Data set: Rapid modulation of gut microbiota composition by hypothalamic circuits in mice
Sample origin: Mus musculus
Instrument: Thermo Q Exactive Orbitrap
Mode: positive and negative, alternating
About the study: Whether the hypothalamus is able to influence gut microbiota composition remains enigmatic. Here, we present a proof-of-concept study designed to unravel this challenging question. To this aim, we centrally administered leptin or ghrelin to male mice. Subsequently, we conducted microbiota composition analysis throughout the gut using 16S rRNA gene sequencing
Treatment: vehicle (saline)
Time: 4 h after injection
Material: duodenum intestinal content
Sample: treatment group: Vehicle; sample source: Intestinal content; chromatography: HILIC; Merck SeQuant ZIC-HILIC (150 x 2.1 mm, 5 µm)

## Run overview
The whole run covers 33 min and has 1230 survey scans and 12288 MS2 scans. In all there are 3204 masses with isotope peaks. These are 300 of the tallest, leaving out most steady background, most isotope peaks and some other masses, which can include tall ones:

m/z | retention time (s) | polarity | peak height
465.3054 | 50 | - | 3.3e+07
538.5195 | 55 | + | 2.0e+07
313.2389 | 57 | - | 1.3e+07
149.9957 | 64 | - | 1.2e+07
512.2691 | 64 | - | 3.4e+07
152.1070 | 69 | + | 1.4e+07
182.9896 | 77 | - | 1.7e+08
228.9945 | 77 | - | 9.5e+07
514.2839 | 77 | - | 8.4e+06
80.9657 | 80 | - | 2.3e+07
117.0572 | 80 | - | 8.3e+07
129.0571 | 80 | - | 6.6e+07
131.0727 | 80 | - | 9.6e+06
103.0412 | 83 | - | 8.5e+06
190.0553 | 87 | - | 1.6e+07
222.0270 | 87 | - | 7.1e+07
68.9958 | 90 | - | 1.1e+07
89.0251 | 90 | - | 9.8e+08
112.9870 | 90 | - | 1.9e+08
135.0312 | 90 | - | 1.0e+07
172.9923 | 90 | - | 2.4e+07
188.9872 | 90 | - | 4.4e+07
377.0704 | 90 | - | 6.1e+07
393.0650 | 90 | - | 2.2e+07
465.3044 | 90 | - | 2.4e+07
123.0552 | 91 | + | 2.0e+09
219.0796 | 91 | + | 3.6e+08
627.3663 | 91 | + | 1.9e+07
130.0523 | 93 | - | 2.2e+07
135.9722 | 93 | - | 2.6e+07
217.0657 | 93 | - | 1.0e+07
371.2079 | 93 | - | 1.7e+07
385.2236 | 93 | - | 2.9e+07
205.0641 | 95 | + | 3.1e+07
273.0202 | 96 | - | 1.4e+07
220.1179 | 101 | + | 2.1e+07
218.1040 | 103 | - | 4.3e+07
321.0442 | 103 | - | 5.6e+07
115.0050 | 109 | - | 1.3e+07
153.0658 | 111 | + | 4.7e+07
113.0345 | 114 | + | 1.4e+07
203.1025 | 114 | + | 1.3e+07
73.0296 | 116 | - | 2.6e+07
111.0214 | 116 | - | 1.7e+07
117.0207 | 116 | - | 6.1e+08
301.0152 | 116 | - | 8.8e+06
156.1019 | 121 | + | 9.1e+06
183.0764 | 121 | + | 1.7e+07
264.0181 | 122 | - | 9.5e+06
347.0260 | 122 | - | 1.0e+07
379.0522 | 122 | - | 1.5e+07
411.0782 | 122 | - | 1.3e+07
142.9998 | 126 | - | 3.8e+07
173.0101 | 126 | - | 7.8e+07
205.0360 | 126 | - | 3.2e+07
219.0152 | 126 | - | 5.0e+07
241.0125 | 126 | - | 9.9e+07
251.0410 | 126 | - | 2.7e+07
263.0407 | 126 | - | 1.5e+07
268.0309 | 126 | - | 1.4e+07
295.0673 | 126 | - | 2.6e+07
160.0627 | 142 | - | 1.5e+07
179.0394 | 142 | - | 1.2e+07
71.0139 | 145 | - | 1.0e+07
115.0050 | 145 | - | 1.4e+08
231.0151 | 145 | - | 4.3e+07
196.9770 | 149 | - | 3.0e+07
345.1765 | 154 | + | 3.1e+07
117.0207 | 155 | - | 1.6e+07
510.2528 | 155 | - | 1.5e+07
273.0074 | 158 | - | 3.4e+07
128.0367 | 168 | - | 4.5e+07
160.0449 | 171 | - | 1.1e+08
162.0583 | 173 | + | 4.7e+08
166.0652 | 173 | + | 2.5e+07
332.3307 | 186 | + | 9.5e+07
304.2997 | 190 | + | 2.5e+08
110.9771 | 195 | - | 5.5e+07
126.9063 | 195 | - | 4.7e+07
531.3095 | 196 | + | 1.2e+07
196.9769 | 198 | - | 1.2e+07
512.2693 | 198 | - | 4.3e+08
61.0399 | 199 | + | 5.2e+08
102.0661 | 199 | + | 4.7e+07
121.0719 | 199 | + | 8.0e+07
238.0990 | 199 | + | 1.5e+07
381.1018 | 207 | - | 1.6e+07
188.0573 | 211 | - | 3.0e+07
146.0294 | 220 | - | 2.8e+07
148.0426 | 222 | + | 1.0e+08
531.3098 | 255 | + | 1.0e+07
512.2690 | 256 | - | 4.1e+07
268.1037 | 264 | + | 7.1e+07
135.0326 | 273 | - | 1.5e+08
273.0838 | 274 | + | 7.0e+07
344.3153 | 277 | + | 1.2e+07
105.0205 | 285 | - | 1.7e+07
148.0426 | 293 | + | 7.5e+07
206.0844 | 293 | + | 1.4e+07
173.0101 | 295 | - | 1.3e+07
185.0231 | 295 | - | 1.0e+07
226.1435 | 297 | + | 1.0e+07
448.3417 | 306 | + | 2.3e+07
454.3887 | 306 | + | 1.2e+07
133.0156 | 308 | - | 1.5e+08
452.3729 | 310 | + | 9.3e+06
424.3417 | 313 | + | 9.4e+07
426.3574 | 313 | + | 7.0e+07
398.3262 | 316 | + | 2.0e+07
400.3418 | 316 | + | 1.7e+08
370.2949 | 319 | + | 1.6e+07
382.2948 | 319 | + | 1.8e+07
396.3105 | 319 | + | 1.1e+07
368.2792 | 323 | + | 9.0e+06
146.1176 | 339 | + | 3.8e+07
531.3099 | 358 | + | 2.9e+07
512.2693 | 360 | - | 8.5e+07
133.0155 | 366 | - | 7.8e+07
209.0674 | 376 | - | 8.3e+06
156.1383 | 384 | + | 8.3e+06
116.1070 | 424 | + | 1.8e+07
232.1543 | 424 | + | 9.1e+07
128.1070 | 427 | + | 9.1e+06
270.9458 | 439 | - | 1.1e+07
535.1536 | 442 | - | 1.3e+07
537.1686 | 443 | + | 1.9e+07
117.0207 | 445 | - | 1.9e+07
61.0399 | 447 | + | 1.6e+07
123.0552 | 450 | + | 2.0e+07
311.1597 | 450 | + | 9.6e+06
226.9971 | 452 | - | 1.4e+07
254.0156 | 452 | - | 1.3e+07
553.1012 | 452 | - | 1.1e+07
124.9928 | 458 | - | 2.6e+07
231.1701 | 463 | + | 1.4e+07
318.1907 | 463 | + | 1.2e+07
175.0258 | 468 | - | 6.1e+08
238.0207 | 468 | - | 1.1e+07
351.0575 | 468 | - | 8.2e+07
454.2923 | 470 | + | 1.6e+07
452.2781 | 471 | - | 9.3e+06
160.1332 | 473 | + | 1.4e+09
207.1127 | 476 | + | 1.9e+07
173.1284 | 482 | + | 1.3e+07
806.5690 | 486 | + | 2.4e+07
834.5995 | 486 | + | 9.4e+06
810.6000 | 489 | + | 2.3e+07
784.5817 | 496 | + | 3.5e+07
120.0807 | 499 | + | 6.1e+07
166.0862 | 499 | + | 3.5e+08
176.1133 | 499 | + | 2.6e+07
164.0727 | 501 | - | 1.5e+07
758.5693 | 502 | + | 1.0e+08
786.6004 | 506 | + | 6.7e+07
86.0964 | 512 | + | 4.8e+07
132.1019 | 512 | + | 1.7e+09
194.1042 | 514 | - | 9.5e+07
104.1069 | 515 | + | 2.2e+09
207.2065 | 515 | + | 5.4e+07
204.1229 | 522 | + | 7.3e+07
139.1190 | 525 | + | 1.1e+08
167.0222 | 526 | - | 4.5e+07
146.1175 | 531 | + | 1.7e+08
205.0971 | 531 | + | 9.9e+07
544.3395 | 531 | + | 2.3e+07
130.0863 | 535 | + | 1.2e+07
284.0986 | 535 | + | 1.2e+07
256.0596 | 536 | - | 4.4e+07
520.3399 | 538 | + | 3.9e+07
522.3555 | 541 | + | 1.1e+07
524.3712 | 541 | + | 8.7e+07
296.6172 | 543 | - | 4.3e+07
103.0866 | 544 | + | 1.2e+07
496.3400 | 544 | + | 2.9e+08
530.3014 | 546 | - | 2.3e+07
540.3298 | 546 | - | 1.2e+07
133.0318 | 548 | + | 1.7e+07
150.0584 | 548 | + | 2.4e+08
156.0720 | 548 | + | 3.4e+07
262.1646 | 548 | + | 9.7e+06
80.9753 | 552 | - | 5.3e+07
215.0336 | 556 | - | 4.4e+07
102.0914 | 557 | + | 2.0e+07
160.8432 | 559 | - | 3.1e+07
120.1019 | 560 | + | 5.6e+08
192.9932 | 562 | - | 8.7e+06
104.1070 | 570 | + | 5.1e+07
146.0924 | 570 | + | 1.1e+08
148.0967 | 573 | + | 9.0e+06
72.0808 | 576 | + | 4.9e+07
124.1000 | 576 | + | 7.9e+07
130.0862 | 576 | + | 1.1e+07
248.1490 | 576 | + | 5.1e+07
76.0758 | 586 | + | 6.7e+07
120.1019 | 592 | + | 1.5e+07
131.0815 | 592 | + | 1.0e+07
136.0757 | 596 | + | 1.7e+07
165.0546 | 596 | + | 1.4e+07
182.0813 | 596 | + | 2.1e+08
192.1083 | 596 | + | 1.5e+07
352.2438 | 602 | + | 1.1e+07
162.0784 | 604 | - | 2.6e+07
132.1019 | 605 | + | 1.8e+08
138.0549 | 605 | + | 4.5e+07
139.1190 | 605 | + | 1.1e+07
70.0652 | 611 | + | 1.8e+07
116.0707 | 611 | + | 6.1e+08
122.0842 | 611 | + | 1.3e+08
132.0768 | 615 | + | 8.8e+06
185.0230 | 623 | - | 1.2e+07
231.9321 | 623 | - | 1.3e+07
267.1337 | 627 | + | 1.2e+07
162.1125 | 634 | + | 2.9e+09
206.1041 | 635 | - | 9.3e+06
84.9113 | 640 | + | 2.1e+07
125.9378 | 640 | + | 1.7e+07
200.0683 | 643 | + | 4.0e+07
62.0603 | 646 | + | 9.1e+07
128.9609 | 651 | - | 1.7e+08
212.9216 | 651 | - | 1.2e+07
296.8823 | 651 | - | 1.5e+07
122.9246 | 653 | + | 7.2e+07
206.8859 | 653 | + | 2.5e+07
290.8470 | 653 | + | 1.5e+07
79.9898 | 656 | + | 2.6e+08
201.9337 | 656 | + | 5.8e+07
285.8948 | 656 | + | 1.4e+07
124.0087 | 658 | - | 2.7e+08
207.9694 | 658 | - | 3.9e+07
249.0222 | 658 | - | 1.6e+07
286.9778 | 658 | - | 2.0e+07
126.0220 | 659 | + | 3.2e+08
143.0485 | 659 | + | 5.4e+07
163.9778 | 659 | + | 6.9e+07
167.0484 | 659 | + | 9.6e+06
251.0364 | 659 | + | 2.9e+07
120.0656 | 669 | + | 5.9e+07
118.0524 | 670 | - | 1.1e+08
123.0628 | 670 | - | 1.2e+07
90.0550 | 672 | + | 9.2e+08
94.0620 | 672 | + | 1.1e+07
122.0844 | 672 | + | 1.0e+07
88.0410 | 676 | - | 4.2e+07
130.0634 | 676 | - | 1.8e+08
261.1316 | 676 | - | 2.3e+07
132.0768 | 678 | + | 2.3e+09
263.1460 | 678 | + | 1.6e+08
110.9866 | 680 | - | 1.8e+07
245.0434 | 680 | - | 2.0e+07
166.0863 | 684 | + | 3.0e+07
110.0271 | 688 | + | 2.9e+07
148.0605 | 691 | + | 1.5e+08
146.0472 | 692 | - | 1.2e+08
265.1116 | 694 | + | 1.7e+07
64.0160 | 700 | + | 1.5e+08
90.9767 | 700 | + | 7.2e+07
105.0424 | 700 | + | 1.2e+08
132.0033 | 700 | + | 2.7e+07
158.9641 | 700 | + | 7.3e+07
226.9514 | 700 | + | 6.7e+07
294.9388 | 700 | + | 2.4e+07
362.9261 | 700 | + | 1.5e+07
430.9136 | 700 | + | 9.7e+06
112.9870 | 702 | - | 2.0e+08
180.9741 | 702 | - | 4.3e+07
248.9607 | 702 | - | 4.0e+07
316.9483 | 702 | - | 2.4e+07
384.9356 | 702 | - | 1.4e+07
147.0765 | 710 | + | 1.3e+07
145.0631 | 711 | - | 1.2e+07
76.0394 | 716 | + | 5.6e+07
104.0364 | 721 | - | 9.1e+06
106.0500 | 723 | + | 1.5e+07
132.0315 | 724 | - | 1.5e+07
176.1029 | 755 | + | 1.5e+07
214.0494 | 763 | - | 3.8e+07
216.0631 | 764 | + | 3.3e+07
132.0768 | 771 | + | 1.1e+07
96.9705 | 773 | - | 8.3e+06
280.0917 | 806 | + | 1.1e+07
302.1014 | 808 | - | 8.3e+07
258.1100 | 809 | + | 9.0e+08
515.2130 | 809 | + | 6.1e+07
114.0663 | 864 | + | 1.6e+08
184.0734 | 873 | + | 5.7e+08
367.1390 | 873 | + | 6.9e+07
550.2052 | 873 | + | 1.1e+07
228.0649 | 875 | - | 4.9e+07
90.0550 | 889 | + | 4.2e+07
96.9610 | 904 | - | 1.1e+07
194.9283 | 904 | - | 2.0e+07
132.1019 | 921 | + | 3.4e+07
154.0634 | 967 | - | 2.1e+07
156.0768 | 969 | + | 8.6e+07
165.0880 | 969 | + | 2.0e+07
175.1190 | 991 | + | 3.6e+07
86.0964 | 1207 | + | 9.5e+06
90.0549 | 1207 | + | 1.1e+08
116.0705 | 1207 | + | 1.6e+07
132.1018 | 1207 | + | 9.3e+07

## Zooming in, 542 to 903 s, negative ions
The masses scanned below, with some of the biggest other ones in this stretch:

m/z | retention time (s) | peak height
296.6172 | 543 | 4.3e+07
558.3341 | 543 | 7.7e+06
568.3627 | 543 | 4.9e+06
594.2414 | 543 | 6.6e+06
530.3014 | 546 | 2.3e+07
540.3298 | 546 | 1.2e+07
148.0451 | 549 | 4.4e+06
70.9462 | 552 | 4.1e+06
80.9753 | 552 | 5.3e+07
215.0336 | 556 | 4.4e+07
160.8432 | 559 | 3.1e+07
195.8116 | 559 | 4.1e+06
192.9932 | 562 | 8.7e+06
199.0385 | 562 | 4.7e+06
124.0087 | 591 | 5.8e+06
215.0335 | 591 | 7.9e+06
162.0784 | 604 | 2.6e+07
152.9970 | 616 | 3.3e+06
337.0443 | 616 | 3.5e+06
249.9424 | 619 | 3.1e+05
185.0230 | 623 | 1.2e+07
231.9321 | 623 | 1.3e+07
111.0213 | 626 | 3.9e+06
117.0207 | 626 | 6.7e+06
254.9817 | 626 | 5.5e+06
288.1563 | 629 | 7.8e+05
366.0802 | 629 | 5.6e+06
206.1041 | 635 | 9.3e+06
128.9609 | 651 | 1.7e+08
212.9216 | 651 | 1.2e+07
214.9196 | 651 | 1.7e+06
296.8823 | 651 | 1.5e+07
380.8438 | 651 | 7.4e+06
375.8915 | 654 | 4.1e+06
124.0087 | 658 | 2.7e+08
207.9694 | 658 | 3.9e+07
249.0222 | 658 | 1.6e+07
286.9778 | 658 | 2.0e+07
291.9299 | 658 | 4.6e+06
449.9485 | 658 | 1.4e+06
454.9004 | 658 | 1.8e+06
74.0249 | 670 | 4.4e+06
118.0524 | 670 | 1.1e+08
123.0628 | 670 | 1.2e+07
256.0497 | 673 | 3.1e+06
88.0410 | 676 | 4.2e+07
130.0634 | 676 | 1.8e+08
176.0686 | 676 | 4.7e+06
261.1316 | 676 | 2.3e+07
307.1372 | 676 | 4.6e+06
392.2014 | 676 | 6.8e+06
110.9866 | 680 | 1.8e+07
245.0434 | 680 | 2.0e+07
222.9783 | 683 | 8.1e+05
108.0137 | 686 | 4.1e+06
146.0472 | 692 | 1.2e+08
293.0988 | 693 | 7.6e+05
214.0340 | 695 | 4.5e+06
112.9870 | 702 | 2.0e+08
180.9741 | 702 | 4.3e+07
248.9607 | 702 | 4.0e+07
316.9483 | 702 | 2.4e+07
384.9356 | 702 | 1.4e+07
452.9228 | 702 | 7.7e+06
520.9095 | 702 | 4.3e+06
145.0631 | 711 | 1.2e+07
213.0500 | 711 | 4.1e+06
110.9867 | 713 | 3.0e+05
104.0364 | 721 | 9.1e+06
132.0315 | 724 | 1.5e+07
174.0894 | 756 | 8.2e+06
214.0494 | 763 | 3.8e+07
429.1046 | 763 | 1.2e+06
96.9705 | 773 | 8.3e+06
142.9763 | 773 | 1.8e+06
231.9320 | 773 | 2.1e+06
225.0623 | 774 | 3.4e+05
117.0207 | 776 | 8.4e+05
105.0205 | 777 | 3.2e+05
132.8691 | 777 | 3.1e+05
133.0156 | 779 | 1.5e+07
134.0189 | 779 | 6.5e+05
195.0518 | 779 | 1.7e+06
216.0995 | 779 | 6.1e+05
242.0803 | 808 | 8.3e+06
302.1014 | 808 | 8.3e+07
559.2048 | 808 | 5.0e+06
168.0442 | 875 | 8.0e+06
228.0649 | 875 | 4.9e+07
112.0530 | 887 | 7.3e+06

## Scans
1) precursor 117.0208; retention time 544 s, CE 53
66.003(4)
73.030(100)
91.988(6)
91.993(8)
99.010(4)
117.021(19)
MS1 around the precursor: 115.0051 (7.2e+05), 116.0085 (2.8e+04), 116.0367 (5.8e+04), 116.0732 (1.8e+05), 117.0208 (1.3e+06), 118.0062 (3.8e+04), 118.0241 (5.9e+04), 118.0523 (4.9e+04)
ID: Ion formula probably C5HN4-. Another ion of the same compound would help confirm this.

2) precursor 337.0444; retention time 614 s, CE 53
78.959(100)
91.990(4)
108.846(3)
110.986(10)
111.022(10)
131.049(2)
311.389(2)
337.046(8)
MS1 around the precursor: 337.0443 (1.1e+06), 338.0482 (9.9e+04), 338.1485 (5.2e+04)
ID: C10H14N2O9P-; most likely C10H15N2O9P as [M-H]-. No structure assigned. (p = 0.98). Class: Pyrimidine nucleotides.
Structure candidates for C10H15N2O9P [M-H]-, most likely first: COP(=O)(O)OCC1OC(n2ccc(=O)[nH]c2=O)C(O)C1O 0.48; COP(=O)(O)OC1C(CO)OC(n2ccc(=O)[nH]c2=O)C1O 0.03; none of these 0.49
Fragment ions: m/z 78.959 O3P-; m/z 111.022 C2H8O3P-; m/z 337.046 C10H14N2O9P- (precursor)

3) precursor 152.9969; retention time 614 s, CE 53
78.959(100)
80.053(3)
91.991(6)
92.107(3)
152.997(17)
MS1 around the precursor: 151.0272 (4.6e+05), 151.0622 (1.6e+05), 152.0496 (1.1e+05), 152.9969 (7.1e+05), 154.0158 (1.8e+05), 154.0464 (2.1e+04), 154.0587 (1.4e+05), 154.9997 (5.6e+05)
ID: Reads as inorganic or metal-containing ion. (p = 0.65)

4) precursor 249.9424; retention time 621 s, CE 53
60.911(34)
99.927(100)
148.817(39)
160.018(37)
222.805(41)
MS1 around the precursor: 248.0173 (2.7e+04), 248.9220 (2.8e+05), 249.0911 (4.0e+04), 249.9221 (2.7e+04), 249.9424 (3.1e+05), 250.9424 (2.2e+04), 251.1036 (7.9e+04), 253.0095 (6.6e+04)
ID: Reads as inorganic or metal-containing ion. (p = 0.65)

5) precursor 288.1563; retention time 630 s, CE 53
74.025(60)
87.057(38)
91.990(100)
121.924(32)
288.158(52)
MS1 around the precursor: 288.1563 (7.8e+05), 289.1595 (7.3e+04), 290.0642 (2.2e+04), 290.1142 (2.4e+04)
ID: C12H22N3O5-; most likely C12H23N3O5 as [M-H]-. No structure assigned. (p = 0.97).
Structure candidates for C12H23N3O5 [M-H]-, most likely first: Ile-Thr-Gly, CCC(C)C(N)C(=O)NC(C(=O)NCC(=O)O)C(C)O 0.11; none of these 0.89
Fragment ions: m/z 74.025 C2H4NO2-; m/z 87.057 C3H7N2O-; m/z 288.158 C12H22N3O5- (precursor)

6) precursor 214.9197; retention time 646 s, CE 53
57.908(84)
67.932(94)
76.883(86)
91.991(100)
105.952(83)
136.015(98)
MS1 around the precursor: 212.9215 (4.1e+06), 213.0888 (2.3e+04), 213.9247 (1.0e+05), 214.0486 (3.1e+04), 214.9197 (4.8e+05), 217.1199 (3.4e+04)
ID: Reads as inorganic or metal-containing ion. (p = 0.65)

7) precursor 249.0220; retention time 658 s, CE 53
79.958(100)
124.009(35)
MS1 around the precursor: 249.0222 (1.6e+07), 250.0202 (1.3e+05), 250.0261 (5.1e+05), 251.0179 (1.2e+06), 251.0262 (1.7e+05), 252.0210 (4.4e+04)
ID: Ion formula C4H13N2O6S2-; adduct and structure open. (p = 0.95) Class: Organic sulfonic acids and derivatives.

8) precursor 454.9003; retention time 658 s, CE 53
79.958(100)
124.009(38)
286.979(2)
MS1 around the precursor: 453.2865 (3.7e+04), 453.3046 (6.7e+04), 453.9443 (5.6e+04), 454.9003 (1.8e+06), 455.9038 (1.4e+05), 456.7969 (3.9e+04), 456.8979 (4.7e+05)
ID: Reads as inorganic or metal-containing ion. (p = 0.65)

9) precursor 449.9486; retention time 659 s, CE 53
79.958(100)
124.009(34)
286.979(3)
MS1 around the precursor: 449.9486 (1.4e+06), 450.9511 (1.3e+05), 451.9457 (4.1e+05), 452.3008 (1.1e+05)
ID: Reads as inorganic or metal-containing ion. (p = 0.80)

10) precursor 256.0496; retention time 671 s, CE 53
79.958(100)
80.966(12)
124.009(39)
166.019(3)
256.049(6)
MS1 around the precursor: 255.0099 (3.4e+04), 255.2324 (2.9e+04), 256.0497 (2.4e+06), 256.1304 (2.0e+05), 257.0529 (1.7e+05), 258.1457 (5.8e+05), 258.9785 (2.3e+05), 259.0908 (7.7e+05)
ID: C7H14NO7S-; most likely C7H15NO7S as [M-H]-. No structure assigned. (p = 0.89).
Structure candidates for C7H15NO7S [M-H]-, most likely first: O=CC(O)C(O)C(O)CNCCS(=O)(=O)O (in silico) 0.07; O=S(=O)(O)CCNC1OC(CO)C(O)C1O (in silico) 0.03; none of these 0.90
Fragment ions: m/z 80.966 HO3S-; m/z 256.049 C7H14NO7S- (precursor)

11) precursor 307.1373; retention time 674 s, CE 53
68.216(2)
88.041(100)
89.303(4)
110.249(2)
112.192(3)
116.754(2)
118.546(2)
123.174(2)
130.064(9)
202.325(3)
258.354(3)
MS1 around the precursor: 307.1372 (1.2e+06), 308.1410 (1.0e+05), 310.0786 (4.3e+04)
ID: Ion formula probably C9H19N6O6-. Another ion of the same compound would help confirm this. (p = 0.80).
Fragment ions: m/z 88.041 C3H6NO2-

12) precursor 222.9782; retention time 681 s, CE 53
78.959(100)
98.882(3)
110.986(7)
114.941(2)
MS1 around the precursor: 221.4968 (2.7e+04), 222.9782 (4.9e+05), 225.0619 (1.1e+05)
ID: Reads as inorganic or metal-containing ion. (p = 0.65)

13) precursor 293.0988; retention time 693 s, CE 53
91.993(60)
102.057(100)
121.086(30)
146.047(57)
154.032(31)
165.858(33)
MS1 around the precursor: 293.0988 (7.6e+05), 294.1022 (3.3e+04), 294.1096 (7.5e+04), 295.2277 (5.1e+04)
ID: Ion formula probably C10H17N2O8-. Another ion of the same compound would help confirm this.

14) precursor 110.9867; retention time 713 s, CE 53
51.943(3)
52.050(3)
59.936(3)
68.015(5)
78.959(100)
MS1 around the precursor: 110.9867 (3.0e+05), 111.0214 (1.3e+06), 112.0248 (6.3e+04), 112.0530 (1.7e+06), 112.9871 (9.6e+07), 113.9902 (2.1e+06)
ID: Reads as inorganic or metal-containing ion. (p = 0.65) The spectrum may be mixed.

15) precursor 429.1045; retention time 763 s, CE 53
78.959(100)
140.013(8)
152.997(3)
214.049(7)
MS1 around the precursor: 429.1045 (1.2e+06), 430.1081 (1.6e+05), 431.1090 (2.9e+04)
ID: Ion formula C10H27N2O12P2-; adduct and structure open. (p = 0.97).
Fragment ions: m/z 78.959 O3P-; m/z 214.049 C5H13NO6P-

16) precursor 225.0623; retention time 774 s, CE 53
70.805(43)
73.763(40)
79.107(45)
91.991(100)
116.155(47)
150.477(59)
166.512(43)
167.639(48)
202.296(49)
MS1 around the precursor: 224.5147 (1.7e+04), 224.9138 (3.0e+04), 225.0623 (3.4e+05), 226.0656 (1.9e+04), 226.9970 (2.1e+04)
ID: Ion formula probably C7H13O8-. Another ion of the same compound would help confirm this. Some main peaks are unassigned, so the spectrum may be mixed.

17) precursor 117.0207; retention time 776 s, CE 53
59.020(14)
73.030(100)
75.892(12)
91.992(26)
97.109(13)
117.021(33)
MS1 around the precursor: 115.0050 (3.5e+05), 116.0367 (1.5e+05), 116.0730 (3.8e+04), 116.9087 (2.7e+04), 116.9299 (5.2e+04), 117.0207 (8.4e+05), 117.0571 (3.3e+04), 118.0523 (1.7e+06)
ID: Ion formula probably C5HN4-. Another ion of the same compound would help confirm this.

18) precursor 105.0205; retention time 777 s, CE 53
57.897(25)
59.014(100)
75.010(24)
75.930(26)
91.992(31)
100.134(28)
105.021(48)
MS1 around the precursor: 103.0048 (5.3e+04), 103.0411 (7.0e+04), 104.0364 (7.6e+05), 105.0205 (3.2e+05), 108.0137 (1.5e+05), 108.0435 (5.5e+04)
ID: Losses from the precursor: CH2O to 75.010, CH2O2 to 59.014. Small ions: 59.014 C2H3O2-. No formula scored well. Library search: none.

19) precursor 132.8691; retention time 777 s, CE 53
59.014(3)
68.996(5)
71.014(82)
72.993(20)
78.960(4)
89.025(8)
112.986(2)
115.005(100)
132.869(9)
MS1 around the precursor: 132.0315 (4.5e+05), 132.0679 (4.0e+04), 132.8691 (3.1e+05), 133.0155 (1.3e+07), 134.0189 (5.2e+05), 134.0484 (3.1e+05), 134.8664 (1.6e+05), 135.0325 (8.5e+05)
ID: No formula scored well. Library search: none. The spectrum may be mixed.

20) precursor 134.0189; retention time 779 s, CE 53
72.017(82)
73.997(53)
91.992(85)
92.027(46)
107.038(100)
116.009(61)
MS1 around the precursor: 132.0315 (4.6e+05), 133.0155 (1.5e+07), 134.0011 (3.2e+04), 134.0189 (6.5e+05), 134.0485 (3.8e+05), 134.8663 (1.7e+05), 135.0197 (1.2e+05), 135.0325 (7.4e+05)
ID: Ion formula probably C5HN4O-. What was isolated is the M+1 isotope of that ion.

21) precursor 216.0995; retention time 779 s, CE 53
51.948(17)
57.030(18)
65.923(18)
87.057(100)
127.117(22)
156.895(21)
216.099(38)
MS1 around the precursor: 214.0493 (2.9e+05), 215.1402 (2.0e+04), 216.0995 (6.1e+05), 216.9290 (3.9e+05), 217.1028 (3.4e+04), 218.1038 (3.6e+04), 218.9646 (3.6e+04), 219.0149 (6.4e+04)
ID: Tentatively Alanyl-l-glutamine, CC(N)C(=O)NC(CCC(N)=O)C(=O)O or a related isomer (C8H15N3O4, [M-H]-). (p = 0.51). Class: Carboxylic acids and derivatives. A better scan would help confirm this.
Fragment ions: m/z 87.057 C3H7N2O-; m/z 216.099 C8H14N3O4- (precursor)

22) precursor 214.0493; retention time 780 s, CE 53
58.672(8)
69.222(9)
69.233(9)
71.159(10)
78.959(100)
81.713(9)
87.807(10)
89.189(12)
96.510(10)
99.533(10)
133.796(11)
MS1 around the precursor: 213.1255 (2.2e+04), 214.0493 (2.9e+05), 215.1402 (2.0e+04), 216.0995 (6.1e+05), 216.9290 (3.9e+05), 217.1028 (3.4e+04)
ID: Likely glycerol-3-phosphoethanolamine, NCCOP(=O)(O)OCC(O)CO (C5H14NO6P, [M-H]-). (p = 0.72). Class: Glycerophospholipids. A better scan would help confirm this.
Structure candidates for C5H14NO6P [M-H]-, most likely first: glycerol-3-phosphoethanolamine, NCCOP(=O)(O)OCC(O)CO 0.72; NCCOP(=O)(O)OC(CO)CO (in silico) 0.03; none of these 0.25
Fragment ions: m/z 78.959 O3P- metaphosphate

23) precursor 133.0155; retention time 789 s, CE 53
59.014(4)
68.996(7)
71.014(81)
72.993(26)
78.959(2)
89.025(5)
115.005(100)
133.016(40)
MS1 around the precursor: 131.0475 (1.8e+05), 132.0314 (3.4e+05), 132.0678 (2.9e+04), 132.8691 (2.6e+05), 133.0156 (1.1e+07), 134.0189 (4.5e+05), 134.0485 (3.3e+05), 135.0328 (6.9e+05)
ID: Ion formula probably C5HN4O-. A better scan would help confirm this.

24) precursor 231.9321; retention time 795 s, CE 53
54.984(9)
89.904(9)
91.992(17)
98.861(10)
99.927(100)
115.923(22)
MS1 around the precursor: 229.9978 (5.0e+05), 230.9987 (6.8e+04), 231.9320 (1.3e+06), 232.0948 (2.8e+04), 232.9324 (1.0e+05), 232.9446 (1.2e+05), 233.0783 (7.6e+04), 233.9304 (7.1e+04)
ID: Reads as inorganic or metal-containing ion. A better scan would help confirm this. (p = 0.78)

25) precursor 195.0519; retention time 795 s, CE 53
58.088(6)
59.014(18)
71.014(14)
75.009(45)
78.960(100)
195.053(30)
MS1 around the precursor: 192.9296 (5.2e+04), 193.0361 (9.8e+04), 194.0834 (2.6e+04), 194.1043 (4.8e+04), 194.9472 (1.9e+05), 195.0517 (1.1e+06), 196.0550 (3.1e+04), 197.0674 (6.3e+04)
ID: Small ions: 75.009 C2H3O3-, 71.014 C3H3O2-, 59.014 C2H3O2-. No formula scored well. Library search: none.

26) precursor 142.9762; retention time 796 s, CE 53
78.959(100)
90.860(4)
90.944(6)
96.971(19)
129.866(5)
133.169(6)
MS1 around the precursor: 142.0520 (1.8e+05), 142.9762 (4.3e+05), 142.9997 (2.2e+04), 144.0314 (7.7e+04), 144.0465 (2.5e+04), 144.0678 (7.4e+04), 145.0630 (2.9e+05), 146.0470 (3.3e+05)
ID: Reads as inorganic or metal-containing ion. (p = 0.65)

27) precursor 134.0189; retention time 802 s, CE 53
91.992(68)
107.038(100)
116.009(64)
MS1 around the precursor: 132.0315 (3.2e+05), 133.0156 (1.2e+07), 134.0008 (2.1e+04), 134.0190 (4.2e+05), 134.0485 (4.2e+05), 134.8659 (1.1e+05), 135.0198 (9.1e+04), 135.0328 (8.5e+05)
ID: Ion formula probably C5HN4O-. What was isolated is the M+1 isotope of that ion. The spectrum may be mixed.

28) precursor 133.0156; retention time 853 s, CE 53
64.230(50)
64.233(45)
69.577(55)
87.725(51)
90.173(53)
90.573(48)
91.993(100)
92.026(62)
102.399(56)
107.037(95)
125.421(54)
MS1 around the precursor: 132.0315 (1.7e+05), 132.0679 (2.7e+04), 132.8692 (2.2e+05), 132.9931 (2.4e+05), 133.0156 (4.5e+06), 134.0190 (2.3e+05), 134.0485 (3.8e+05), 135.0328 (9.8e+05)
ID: Ion formula probably C5HN4O-. A better scan would help confirm this. Some main peaks are unassigned, so the spectrum may be mixed.

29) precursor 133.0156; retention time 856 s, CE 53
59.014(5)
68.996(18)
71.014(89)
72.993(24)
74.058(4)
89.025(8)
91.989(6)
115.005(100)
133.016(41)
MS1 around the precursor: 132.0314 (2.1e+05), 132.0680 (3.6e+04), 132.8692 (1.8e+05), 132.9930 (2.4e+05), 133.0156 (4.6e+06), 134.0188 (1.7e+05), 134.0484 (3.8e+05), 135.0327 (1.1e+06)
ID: Ion formula probably C5HN4O-. A better scan would help confirm this.

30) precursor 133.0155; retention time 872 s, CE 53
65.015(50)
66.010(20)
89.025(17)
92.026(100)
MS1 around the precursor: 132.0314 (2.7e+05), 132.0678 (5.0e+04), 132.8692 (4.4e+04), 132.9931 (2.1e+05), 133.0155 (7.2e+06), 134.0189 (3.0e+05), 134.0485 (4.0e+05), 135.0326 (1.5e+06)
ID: Ion formula probably C5HN4O-. Some main peaks are unassigned, so the spectrum may be mixed.

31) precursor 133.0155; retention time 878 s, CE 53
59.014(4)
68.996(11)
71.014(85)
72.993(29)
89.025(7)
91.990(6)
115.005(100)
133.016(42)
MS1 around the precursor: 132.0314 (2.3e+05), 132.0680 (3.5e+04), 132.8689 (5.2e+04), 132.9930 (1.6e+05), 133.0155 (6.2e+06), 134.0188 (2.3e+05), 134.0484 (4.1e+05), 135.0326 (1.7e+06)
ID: Ion formula probably C5HN4O-. A better scan would help confirm this.

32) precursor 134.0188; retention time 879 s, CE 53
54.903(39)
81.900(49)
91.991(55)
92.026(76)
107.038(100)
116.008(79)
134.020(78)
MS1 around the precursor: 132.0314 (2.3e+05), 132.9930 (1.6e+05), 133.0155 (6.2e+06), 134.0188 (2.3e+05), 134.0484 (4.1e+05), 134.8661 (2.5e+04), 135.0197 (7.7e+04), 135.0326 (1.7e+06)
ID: Ion formula probably C5HN4O-. What was isolated is the M+1 isotope of that ion. The spectrum may be mixed.

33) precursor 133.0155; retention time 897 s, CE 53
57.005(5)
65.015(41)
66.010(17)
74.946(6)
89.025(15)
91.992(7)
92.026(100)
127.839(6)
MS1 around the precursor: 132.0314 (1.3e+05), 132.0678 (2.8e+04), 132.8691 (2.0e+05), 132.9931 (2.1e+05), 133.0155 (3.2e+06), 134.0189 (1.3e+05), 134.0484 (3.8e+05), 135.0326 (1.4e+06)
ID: Ion formula probably C5HN4O-. Some main peaks are unassigned, so the spectrum may be mixed.

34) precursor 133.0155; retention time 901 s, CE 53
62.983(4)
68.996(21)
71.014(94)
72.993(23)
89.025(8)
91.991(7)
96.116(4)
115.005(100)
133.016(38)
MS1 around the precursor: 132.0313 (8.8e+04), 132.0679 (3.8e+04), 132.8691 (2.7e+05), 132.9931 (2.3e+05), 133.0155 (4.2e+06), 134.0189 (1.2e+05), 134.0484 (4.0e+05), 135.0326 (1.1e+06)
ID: Ion formula probably C5HN4O-. A better scan would help confirm this.

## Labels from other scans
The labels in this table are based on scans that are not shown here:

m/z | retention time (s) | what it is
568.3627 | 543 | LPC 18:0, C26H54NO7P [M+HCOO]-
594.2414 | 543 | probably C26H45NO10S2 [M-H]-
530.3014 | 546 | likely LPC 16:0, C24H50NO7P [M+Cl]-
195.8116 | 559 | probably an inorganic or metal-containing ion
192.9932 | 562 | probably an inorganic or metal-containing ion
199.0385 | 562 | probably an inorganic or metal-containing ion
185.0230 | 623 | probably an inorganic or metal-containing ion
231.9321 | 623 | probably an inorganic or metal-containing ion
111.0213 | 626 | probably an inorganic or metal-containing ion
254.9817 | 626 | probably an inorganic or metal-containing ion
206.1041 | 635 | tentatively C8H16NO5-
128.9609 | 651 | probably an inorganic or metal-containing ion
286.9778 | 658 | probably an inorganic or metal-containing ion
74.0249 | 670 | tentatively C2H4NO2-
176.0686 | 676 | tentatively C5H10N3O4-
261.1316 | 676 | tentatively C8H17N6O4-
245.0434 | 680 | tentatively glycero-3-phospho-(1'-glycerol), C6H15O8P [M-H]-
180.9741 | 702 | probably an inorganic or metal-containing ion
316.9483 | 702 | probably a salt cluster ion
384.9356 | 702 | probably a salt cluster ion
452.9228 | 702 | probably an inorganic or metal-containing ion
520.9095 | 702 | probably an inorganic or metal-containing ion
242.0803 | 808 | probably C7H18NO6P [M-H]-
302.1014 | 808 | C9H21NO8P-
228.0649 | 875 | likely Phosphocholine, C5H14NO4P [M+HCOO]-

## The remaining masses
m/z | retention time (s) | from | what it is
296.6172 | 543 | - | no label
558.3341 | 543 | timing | probably [M+Cl]- of the molecule that gives 568.3627 (LPC 18:0)
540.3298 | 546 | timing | probably [M+HCOO]- of the molecule that gives 530.3014 (likely LPC 16:0)
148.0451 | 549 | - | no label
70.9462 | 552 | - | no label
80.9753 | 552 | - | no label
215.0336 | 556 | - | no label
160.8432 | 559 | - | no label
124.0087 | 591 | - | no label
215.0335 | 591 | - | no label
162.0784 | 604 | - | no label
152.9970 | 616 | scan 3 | probably an inorganic or metal-containing ion
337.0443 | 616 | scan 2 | probably C10H15N2O9P [M-H]-
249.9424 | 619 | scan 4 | probably an inorganic or metal-containing ion
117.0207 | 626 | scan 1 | tentatively C5HN4-
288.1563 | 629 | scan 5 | probably C12H23N3O5 [M-H]-
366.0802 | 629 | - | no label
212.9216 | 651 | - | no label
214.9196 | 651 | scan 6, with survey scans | probably an isotope peak of 212.9216
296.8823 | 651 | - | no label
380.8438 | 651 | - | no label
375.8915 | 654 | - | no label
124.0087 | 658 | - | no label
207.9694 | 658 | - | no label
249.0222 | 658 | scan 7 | C4H13N2O6S2-
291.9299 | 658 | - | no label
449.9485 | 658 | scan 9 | probably an inorganic or metal-containing ion
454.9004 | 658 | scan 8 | probably an inorganic or metal-containing ion
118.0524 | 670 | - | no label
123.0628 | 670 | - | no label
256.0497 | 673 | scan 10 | probably C7H15NO7S [M-H]-
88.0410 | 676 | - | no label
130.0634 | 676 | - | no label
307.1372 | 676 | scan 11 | tentatively C9H19N6O6-
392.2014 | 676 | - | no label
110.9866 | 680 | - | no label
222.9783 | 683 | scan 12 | probably an inorganic or metal-containing ion
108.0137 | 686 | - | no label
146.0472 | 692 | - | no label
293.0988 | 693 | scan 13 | tentatively C10H17N2O8-
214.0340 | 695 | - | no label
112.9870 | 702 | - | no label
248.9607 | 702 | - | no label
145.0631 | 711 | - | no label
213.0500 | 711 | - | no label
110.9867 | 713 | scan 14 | probably an inorganic or metal-containing ion
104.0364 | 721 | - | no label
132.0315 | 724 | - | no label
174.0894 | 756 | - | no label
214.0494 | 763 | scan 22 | likely glycerol-3-phosphoethanolamine, C5H14NO6P [M-H]-
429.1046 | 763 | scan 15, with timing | probably [2M-H]- of the molecule that gives 214.0494 (likely glycerol-3-phosphoethanolamine)
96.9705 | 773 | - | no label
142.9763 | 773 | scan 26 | probably an inorganic or metal-containing ion
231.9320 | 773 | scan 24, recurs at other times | probably an inorganic or metal-containing ion (perhaps background, or a peak's tail)
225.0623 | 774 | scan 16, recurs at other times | tentatively C7H13O8- (the spectrum may be mixed) (perhaps background, or a peak's tail)
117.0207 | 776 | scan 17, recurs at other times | tentatively C5HN4- (perhaps background, or a peak's tail)
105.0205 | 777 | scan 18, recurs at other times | no label (perhaps background, or a peak's tail)
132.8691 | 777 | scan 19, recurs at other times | no label (perhaps background, or a peak's tail)
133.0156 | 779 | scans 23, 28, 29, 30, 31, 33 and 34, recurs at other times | tentatively C5HN4O- (perhaps background, or a peak's tail)
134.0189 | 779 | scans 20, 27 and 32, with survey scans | probably an isotope peak of 133.0156
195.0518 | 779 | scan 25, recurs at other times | no label (perhaps background, or a peak's tail)
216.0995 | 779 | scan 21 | tentatively Alanyl-l-glutamine or an isomer, C8H15N3O4 [M-H]-
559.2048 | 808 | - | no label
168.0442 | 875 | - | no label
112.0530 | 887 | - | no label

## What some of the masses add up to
- At 543 s, 2 masses probably come from one molecule, LPC 18:0 (C26H54NO7P): 568.3627 [M+HCOO]- and 558.3341 [M+Cl]-.
- At 546 s, 2 masses probably come from one molecule, likely LPC 16:0 (C24H50NO7P): 530.3014 [M+Cl]- and 540.3298 [M+HCOO]-.
- At 763 s, 2 masses probably come from one molecule, likely glycerol-3-phosphoethanolamine (C5H14NO6P): 214.0494 [M-H]- and 429.1046 [2M-H]-.